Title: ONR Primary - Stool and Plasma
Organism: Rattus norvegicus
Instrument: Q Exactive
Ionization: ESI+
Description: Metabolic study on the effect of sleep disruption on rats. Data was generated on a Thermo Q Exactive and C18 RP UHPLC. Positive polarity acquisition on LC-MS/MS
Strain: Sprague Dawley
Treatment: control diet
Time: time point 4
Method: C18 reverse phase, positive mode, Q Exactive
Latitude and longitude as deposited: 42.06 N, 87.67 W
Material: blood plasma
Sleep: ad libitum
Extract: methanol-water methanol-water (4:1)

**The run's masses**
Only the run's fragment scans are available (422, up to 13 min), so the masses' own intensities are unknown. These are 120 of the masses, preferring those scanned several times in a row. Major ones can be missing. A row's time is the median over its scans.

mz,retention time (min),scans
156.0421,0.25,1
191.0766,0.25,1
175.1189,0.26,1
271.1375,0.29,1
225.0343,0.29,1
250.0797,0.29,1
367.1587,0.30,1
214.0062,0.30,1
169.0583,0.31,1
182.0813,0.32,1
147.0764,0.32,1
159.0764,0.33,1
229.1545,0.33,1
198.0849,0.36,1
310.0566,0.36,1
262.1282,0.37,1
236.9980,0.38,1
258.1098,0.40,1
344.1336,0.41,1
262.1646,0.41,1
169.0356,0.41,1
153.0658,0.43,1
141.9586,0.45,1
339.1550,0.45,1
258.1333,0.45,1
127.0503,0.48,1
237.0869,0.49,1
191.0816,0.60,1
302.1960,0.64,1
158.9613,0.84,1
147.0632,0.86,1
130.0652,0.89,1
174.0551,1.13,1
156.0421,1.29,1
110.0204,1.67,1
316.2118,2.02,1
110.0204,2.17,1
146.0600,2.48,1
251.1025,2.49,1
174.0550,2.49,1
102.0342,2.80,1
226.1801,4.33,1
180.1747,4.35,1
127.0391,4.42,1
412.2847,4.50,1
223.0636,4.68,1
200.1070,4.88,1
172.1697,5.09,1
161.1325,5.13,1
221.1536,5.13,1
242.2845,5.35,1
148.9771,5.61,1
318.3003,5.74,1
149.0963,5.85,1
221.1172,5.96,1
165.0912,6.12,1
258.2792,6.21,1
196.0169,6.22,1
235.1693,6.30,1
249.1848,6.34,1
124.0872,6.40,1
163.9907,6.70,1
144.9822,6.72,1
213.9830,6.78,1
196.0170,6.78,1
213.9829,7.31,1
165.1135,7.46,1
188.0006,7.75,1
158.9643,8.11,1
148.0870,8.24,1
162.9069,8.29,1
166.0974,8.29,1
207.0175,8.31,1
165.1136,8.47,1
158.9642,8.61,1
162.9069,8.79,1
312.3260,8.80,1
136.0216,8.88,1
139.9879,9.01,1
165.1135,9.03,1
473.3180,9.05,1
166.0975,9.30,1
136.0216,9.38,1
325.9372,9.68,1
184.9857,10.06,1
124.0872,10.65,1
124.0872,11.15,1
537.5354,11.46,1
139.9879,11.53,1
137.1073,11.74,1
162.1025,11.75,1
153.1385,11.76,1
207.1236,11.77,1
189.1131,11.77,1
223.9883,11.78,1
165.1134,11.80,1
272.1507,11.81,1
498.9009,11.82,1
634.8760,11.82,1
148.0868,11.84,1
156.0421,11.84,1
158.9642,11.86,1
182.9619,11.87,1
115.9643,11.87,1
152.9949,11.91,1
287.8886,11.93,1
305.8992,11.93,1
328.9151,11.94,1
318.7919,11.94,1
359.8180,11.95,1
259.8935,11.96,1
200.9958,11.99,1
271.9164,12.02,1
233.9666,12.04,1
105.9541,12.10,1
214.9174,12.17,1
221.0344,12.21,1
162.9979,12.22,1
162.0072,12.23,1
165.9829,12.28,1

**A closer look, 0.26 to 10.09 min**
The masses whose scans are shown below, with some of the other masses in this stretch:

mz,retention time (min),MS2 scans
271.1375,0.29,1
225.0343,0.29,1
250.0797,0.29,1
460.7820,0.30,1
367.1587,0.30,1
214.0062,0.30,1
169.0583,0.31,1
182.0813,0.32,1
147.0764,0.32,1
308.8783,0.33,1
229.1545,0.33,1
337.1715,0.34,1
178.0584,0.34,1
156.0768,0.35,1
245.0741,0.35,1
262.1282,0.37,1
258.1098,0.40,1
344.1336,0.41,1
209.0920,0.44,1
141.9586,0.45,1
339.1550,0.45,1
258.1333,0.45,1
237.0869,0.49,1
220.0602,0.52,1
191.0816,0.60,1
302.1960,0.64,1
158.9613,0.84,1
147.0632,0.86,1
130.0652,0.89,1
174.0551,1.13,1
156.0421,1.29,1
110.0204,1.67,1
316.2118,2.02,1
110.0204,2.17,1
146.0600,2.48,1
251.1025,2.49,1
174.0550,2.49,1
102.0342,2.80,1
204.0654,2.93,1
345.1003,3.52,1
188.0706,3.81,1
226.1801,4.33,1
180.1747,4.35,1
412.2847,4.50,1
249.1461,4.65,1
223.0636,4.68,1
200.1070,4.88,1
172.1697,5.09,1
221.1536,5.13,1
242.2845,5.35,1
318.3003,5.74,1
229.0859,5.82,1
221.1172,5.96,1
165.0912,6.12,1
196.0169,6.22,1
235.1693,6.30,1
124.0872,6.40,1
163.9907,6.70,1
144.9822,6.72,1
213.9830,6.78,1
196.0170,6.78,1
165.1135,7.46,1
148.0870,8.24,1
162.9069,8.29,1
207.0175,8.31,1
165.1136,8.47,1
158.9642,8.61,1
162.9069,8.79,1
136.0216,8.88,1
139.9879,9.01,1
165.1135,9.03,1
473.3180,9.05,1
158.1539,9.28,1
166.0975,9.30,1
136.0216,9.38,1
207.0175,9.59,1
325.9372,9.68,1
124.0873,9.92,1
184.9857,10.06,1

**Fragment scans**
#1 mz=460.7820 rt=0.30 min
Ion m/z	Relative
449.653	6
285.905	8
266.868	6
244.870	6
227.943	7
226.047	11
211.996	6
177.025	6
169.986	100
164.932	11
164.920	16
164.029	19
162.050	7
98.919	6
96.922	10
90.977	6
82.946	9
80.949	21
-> Reads as inorganic or metal-containing ion. Confidence 0.80.

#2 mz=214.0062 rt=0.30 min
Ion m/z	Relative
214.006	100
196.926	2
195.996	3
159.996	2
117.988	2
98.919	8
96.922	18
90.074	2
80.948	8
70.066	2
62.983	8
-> Reads as inorganic or metal-containing ion. Confidence 0.80.

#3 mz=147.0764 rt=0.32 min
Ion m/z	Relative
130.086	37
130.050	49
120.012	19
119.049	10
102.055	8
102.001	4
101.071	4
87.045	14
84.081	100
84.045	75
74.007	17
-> [M+H]+ of C5H10N2O3, probably Glutamine, NC(=O)CCC(N)C(=O)O.

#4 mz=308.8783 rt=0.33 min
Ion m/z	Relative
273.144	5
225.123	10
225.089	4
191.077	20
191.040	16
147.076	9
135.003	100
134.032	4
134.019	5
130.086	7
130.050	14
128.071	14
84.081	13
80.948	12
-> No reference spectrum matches. No formula scored well. By mass alone: 84.081 C5H10N+.

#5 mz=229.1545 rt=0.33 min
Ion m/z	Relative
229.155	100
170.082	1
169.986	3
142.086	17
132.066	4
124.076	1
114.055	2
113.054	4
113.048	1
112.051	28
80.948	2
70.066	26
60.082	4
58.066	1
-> Best ion formula, uncertain: C11H21N2O3+. Confidence 0.83.
Assigned peaks:
  229.155 C11H21N2O3+ (precursor)
  170.082 C8H12NO3+ (C3H9N lost)
  142.086 C7H12NO2+ (C4H9NO lost)
  132.066 C5H10NO3+ (C6H11N lost)
  124.076 C7H10NO+
  70.066 C4H8N+
  60.082 C3H10N+
  58.066 C3H8N+

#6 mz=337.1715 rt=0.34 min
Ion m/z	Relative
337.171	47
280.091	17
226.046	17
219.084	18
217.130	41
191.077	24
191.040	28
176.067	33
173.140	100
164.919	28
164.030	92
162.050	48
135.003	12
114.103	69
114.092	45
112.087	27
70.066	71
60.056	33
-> Likely formula C12H24N4O7 ([M+H]+, ion C12H25N4O7+). A better scan would help confirm this. Confidence 0.92.
Assigned peaks:
  337.171 C12H25N4O7+ (precursor)
  217.130 C8H17N4O3+
  191.077 C5H11N4O4+
  176.067 C5H10N3O4+
  173.140 C7H17N4O+
  164.030 C3H6N3O5+
  135.003 C2H3N2O5+
  114.103 C5H12N3+
  114.092 C6H12NO+
  112.087 C5H10N3+
  70.066 C4H8N+
Possible structures for C12H24N4O7 [M+H]+ (probability):
  N2-Fructopyranosylarginine, N=C(N)NCCCC(NCC1(O)OCC(O)C(O)C1O)C(=O)O, p=0.09
  NC(N)=NCCCC(NCC(=O)C(O)C(O)C(O)CO)C(=O)O, p=0.05
  NC(N)=NCCCC(NC1C(O)OC(CO)C(O)C1O)C(=O)O, p=0.03
  not listed, p=0.83

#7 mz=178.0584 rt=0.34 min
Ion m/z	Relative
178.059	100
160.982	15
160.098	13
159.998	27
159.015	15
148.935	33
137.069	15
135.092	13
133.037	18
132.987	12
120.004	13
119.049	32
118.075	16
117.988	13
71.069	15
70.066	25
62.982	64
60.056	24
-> Best ion formula, uncertain: C6H9N3NaO2+.

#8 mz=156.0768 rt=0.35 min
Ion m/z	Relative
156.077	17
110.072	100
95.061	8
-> histidine, NC(Cc1c[nH]cn1)C(=O)O; C6H9N3O2, [M+H]+. No standard was run. Confidence 0.91. Class: Carboxylic acids and derivatives.
Assigned peaks:
  156.077 C6H10N3O2+ (precursor)
  110.072 C5H8N3+ histidine immonium
  95.061 C5H7N2+ (CH3NO2 lost)
Possible structures for C6H9N3O2 [M+H]+ (probability):
  histidine, NC(Cc1c[nH]cn1)C(=O)O, p=0.91
  not listed, p=0.09

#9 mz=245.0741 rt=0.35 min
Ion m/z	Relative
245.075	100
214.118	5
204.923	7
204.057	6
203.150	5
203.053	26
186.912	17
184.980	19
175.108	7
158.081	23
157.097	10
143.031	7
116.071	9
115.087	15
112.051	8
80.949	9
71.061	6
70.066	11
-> Likely formula C7H14N2O6 ([M+Na]+, ion C7H14N2NaO6+). A better scan would help confirm this. Confidence 0.76.
Assigned peaks:
  245.075 C7H14N2NaO6+ (precursor)
  203.053 C6H12NaO6+ (CH2N2 lost)
  158.081 C7H12NO3+ (H2NNaO3 lost)
  116.071 C5H10NO2+
  115.087 C5H11N2O+
  71.061 C3H7N2+
  70.066 C4H8N+

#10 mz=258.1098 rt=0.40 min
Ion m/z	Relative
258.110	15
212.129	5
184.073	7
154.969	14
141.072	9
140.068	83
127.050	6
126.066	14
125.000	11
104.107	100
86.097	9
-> Composition C8H21NO6P+; not identified further. Confidence 1.00. Class: Glycerophospholipids.
Assigned peaks:
  258.110 C8H21NO6P+ (precursor)
  184.073 C5H15NO4P+ (C3H6O2 lost)
  125.000 C2H6O4P+
  104.107 C5H14NO+
  86.097 C5H12N+

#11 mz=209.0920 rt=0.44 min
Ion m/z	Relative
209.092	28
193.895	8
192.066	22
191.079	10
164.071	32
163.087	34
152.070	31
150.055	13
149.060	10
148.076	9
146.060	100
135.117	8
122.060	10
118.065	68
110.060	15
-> Likely formula C10H12N2O3 ([M+H]+, ion C10H13N2O3+). Confidence 0.92.
Assigned peaks:
  209.092 C10H13N2O3+ (precursor)
  192.066 C10H10NO3+ (NH3 lost)
  164.071 C9H10NO2+ (CH3NO lost)
  163.087 C9H11N2O+ (CH2O2 lost)
  152.070 C8H10NO2+ (C2H3NO lost)
  150.055 C8H8NO2+ (C2H5NO lost)
  149.060 C9H9O2+ (CH4N2O lost)
  148.076 C9H10NO+ (CH3NO2 lost)
  146.060 C9H8NO+ (CH5NO2 lost)
  122.060 C7H8NO+ (C3H5NO2 lost)
  118.065 C8H8N+ (C2H5NO3 lost)
  110.060 C6H8NO+ (C4H5NO2 lost)
Possible structures for C10H12N2O3 [M+H]+ (probability):
  Kynurenine, Nc1ccccc1C(=O)CC(N)C(=O)O, p=0.23
  Formyl-5-hydroxykynurenamine, NCCC(=O)c1cc(O)ccc1NC=O, p=0.06
  not listed, p=0.71

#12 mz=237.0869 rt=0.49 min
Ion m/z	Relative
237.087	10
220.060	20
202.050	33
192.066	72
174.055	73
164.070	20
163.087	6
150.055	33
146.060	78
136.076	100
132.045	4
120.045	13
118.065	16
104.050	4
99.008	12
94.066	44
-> [M+H]+ of Formylkynurenine (C11H12N2O4); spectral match. NC(CC(=O)c1ccccc1NC=O)C(=O)O No standard was run, so an isomer is possible. Compound class: Organooxygen compounds.
Assigned peaks:
  237.087 C11H13N2O4+ (precursor)
  220.060 C11H10NO4+ (NH3 lost)
  202.050 C11H8NO3+ (H2O + NH3 lost)
  192.066 C10H10NO3+ (CH3NO lost)
  174.055 C10H8NO2+ (CH5NO2 lost)
  164.070 C9H10NO2+ (C2H3NO2 lost)
  163.087 C9H11N2O+ (C2H2O3 lost)
  150.055 C8H8NO2+ (C3H5NO2 lost)
  146.060 C9H8NO+ (C2H5NO3 lost)
  136.076 C8H10NO+
  132.045 C8H6NO+
  120.045 C7H6NO+
  118.065 C8H8N+
  104.050 C7H6N+
  99.008 C4H3O3+
  94.066 C6H8N+

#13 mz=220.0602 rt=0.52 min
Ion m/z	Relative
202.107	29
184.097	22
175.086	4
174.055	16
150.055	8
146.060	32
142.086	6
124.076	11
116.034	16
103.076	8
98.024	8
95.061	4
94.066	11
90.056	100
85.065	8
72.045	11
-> Elutes with scan 12, and the two masses fit one molecule, C11H12N2O4, as [M+H]+ there and [M+H-NH3]+ here. The ion is then C11H10NO4+.

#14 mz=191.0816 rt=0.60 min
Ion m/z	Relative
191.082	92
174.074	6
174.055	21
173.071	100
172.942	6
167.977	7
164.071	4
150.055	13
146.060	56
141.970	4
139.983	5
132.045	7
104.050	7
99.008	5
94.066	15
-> Composition C10H11N2O2+; not identified further. Confidence 1.00.
Assigned peaks:
  191.082 C10H11N2O2+ (precursor)
  174.055 C10H8NO2+ (NH3 lost)
  173.071 C10H9N2O+ (H2O lost)
  164.071 C9H10NO2+ (HCN lost)
  150.055 C8H8NO2+ (C2H3N lost)
  146.060 C9H8NO+ (CH3NO lost)
  132.045 C8H6NO+ (C2H5NO lost)
  104.050 C7H6N+ (C3H5NO2 lost)
  94.066 C6H8N+ (C4H3NO2 lost)
Possible structures for C10H12N2O3 [M+H-H2O]+ (probability):
  Kynurenine, Nc1ccccc1C(=O)CC(N)C(=O)O, p=0.17
  not listed, p=0.83

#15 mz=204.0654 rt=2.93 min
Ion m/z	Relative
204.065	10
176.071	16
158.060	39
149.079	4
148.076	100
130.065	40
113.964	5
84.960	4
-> Likely formula C11H9NO3 ([M+H]+, ion C11H10NO3+). Confidence 0.80.
Assigned peaks:
  204.065 C11H10NO3+ (precursor)
  176.071 C10H10NO2+ (CO lost)
  158.060 C10H8NO+ (CH2O2 lost)
  148.076 C9H10NO+ (C2O2 lost)
  130.065 C9H8N+ (C2H2O3 lost)
Possible structures for C11H9NO3 [M+H]+ (probability):
  Indole-3-pyrubate, O=C(O)C(=O)Cc1c[nH]c2ccccc12, p=0.18
  not listed, p=0.82

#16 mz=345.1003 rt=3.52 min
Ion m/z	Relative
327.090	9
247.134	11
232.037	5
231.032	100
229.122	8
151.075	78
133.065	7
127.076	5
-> [M+H]+ of C15H20O7S; best candidate, uncertain: gamma-CEHC sulfate, Cc1c(OS(=O)(=O)O)cc2c(c1C)OC(C)(CCC(=O)O)CC2. Confidence 0.65.
Assigned peaks:
  327.090 C15H19O6S+ (H2O lost)
  247.134 C15H19O3+ (H2O4S lost)
  231.032 C9H11O5S+
  151.075 C9H11O2+
  133.065 C9H9O+
  127.076 C7H11O2+
Possible structures for C15H20O7S [M+H]+ (probability):
  gamma-CEHC sulfate, Cc1c(OS(=O)(=O)O)cc2c(c1C)OC(C)(CCC(=O)O)CC2, p=0.65
  not listed, p=0.35

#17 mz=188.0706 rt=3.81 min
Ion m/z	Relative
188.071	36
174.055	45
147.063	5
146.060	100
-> Composition C11H10NO2+; not identified further. Confidence 1.00.
Assigned peaks:
  188.071 C11H10NO2+ (precursor)
  174.055 C10H8NO2+ (CH2 lost)
  146.060 C9H8NO+ (C2H2O lost)

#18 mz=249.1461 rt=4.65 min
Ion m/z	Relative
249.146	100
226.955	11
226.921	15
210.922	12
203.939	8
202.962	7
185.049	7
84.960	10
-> Reads as inorganic or metal-containing ion. Confidence 0.80.

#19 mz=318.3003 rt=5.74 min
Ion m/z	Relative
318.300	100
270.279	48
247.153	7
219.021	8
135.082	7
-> Likely formula C18H39NO3 ([M+H]+, ion C18H40NO3+). Confidence 0.77.
Assigned peaks:
  318.300 C18H40NO3+ (precursor)
  270.279 C17H36NO+ (CH4O2 lost)

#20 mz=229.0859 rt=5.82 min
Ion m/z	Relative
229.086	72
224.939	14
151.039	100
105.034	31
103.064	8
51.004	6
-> Likely formula C14H12O3 ([M+H]+, ion C14H13O3+). Confidence 0.97.
Assigned peaks:
  229.086 C14H13O3+ (precursor)
  151.039 C8H7O3+ (C6H6 lost)
  105.034 C7H5O+
Possible structures for C14H12O3 [M+H]+ (probability):
  oxybenzone, COc1ccc(C(=O)c2ccccc2)c(O)c1, p=0.38
  (2-hydroxy-5-methoxyphenyl)-phenylmethanone, COc1ccc(O)c(C(=O)c2ccccc2)c1, p=0.08
  (4-hydroxy-3-methoxyphenyl)-phenylmethanone, COc1cc(C(=O)c2ccccc2)ccc1O, p=0.03
  not listed, p=0.51

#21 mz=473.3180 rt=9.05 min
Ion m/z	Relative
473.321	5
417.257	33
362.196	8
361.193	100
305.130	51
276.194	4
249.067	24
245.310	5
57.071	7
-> Likely formula C29H45O3P ([M+H]+, ion C29H46O3P+). Confidence 0.92.
Assigned peaks:
  473.321 C29H46O3P+ (precursor)
  417.257 C25H38O3P+ (C4H8 lost)
  361.193 C21H30O3P+
  249.067 C13H14O3P+
  57.071 C4H9+
Possible structures for C29H45O3P [M+H]+ (probability):
  CC(C)(C)c1ccc(OP(C)(=O)Oc2ccc(C(C)(C)C)cc2C(C)(C)C)c(C(C)(C)C)c1, p=0.25
  bis(2,4-ditert-butylphenyl) methyl phosphite, COP(Oc1ccc(C(C)(C)C)cc1C(C)(C)C)Oc1ccc(C(C)(C)C)cc1C(C)(C)C, p=0.14
  Cc1cc(C(C)(C)C)c(OP(O)Oc2ccc(C(C)(C)C)cc2C(C)(C)C)c(C(C)(C)C)c1, p=0.11
  not listed, p=0.50

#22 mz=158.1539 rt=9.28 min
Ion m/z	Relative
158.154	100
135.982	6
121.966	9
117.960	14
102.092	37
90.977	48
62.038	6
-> Likely formula C9H19NO ([M+H]+, ion C9H20NO+).

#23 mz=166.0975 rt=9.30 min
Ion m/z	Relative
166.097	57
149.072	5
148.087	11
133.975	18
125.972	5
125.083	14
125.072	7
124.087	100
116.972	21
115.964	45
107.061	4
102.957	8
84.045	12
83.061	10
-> Likely formula C8H11N3O ([M+H]+, ion C8H12N3O+). Confidence 0.93.
Assigned peaks:
  166.097 C8H12N3O+ (precursor)
  149.072 C8H9N2O+ (NH3 lost)
  148.087 C8H10N3+ (H2O lost)
  125.072 C6H9N2O+ (C2H3N lost)
  124.087 C6H10N3+ (C2H2O lost)
  107.061 C6H7N2+ (C2H5NO lost)
  84.045 C4H6NO+ (C4H6N2 lost)
  83.061 C4H7N2+ (C4H5NO lost)

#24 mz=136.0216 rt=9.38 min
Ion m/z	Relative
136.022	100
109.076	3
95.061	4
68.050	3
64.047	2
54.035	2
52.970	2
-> Best ion formula, uncertain: C7H6NS+. A better scan would help confirm this.

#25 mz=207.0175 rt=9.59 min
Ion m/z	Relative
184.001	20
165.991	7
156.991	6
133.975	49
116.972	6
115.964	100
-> Reads as inorganic or metal-containing ion. A better scan would help confirm this. Confidence 0.78.

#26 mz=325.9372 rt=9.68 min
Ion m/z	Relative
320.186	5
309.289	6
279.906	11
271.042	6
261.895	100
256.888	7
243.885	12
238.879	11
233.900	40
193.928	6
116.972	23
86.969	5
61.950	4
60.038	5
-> Reads as inorganic or metal-containing ion. Confidence 0.80.

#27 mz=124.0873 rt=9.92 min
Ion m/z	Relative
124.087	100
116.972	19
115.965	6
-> Best ion formula, uncertain: C6H10N3+.

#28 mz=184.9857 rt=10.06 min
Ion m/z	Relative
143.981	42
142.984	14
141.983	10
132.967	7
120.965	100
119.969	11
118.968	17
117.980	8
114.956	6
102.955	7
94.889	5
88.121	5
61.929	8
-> Reads as inorganic or metal-containing ion. Confidence 0.80.

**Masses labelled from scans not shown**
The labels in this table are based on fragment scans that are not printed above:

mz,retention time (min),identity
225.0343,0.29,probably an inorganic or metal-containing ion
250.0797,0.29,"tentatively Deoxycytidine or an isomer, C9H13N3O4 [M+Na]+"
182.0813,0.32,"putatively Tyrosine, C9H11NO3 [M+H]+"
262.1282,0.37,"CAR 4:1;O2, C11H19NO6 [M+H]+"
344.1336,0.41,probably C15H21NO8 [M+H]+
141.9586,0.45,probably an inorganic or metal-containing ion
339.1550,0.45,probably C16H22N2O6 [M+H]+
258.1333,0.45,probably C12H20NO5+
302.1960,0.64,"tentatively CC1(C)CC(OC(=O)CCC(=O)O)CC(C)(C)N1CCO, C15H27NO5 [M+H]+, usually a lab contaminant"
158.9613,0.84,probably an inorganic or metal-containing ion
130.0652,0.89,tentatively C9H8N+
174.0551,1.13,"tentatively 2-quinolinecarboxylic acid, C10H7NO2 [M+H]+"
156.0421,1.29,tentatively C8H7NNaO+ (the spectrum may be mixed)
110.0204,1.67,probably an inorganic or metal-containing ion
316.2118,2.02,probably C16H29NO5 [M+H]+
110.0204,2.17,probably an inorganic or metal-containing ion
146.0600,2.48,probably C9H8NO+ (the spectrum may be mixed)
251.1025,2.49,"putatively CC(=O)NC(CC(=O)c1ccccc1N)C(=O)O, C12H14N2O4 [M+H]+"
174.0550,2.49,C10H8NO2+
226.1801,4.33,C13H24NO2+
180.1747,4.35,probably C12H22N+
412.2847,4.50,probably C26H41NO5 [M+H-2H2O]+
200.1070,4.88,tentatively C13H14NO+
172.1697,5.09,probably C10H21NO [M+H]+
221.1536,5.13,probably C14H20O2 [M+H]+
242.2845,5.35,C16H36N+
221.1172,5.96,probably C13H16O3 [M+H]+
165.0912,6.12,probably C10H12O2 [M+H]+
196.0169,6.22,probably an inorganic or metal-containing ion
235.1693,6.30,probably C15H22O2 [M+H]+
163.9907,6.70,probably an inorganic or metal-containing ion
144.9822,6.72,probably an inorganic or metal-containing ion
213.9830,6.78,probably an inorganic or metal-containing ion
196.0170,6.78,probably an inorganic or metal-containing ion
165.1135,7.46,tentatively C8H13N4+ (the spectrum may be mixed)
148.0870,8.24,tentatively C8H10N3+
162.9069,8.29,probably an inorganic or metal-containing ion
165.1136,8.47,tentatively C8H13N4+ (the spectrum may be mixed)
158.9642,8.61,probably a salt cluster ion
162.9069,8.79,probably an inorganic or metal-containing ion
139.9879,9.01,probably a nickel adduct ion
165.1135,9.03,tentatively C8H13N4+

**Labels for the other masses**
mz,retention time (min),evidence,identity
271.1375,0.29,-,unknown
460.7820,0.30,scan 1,probably an inorganic or metal-containing ion
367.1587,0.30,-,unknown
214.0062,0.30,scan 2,probably an inorganic or metal-containing ion
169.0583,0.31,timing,probably [M+Na]+ of the molecule that gives 147.0764 (likely Glutamine)
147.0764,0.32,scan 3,"likely Glutamine, C5H10N2O3 [M+H]+"
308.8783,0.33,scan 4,unknown
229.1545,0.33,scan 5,tentatively C11H21N2O3+
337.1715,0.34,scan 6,probably C12H24N4O7 [M+H]+
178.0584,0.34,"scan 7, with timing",probably [M+Na]+ of the molecule that gives 156.0768 (histidine)
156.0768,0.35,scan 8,"histidine, C6H9N3O2 [M+H]+"
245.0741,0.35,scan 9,probably C7H14N2O6 [M+Na]+
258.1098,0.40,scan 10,C8H21NO6P+
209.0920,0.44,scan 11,probably C10H12N2O3 [M+H]+
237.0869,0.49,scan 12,"putatively Formylkynurenine, C11H12N2O4 [M+H]+"
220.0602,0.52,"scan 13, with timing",probably [M+H-NH3]+ of the molecule that gives 237.0869 (putatively Formylkynurenine)
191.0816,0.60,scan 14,C10H11N2O2+
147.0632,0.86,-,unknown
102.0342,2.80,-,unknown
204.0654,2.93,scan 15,probably C11H9NO3 [M+H]+
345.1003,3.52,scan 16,"tentatively gamma-CEHC sulfate, C15H20O7S [M+H]+"
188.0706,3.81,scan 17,C11H10NO2+
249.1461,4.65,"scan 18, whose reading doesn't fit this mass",unknown
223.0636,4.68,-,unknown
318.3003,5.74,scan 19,probably C18H39NO3 [M+H]+
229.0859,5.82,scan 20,probably C14H12O3 [M+H]+
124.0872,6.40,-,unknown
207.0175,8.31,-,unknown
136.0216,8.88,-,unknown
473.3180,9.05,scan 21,probably C29H45O3P [M+H]+
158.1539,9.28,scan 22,probably C9H19NO [M+H]+
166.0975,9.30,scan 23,probably C8H11N3O [M+H]+
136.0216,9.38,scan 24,tentatively C7H6NS+
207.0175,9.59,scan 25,probably an inorganic or metal-containing ion
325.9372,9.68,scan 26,probably an inorganic or metal-containing ion
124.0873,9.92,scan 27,tentatively C6H10N3+
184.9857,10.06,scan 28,probably an inorganic or metal-containing ion

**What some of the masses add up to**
- At 0.32 min, 2 masses probably come from one molecule, likely Glutamine (C5H10N2O3): 147.0764 [M+H]+ and 169.0583 [M+Na]+.
- At 0.35 min, 2 masses probably come from one molecule, histidine (C6H9N3O2): 156.0768 [M+H]+ and 178.0584 [M+Na]+.
- At 0.49 min, 2 masses probably come from one molecule, putatively Formylkynurenine (C11H12N2O4): 237.0869 [M+H]+ and 220.0602 [M+H-NH3]+.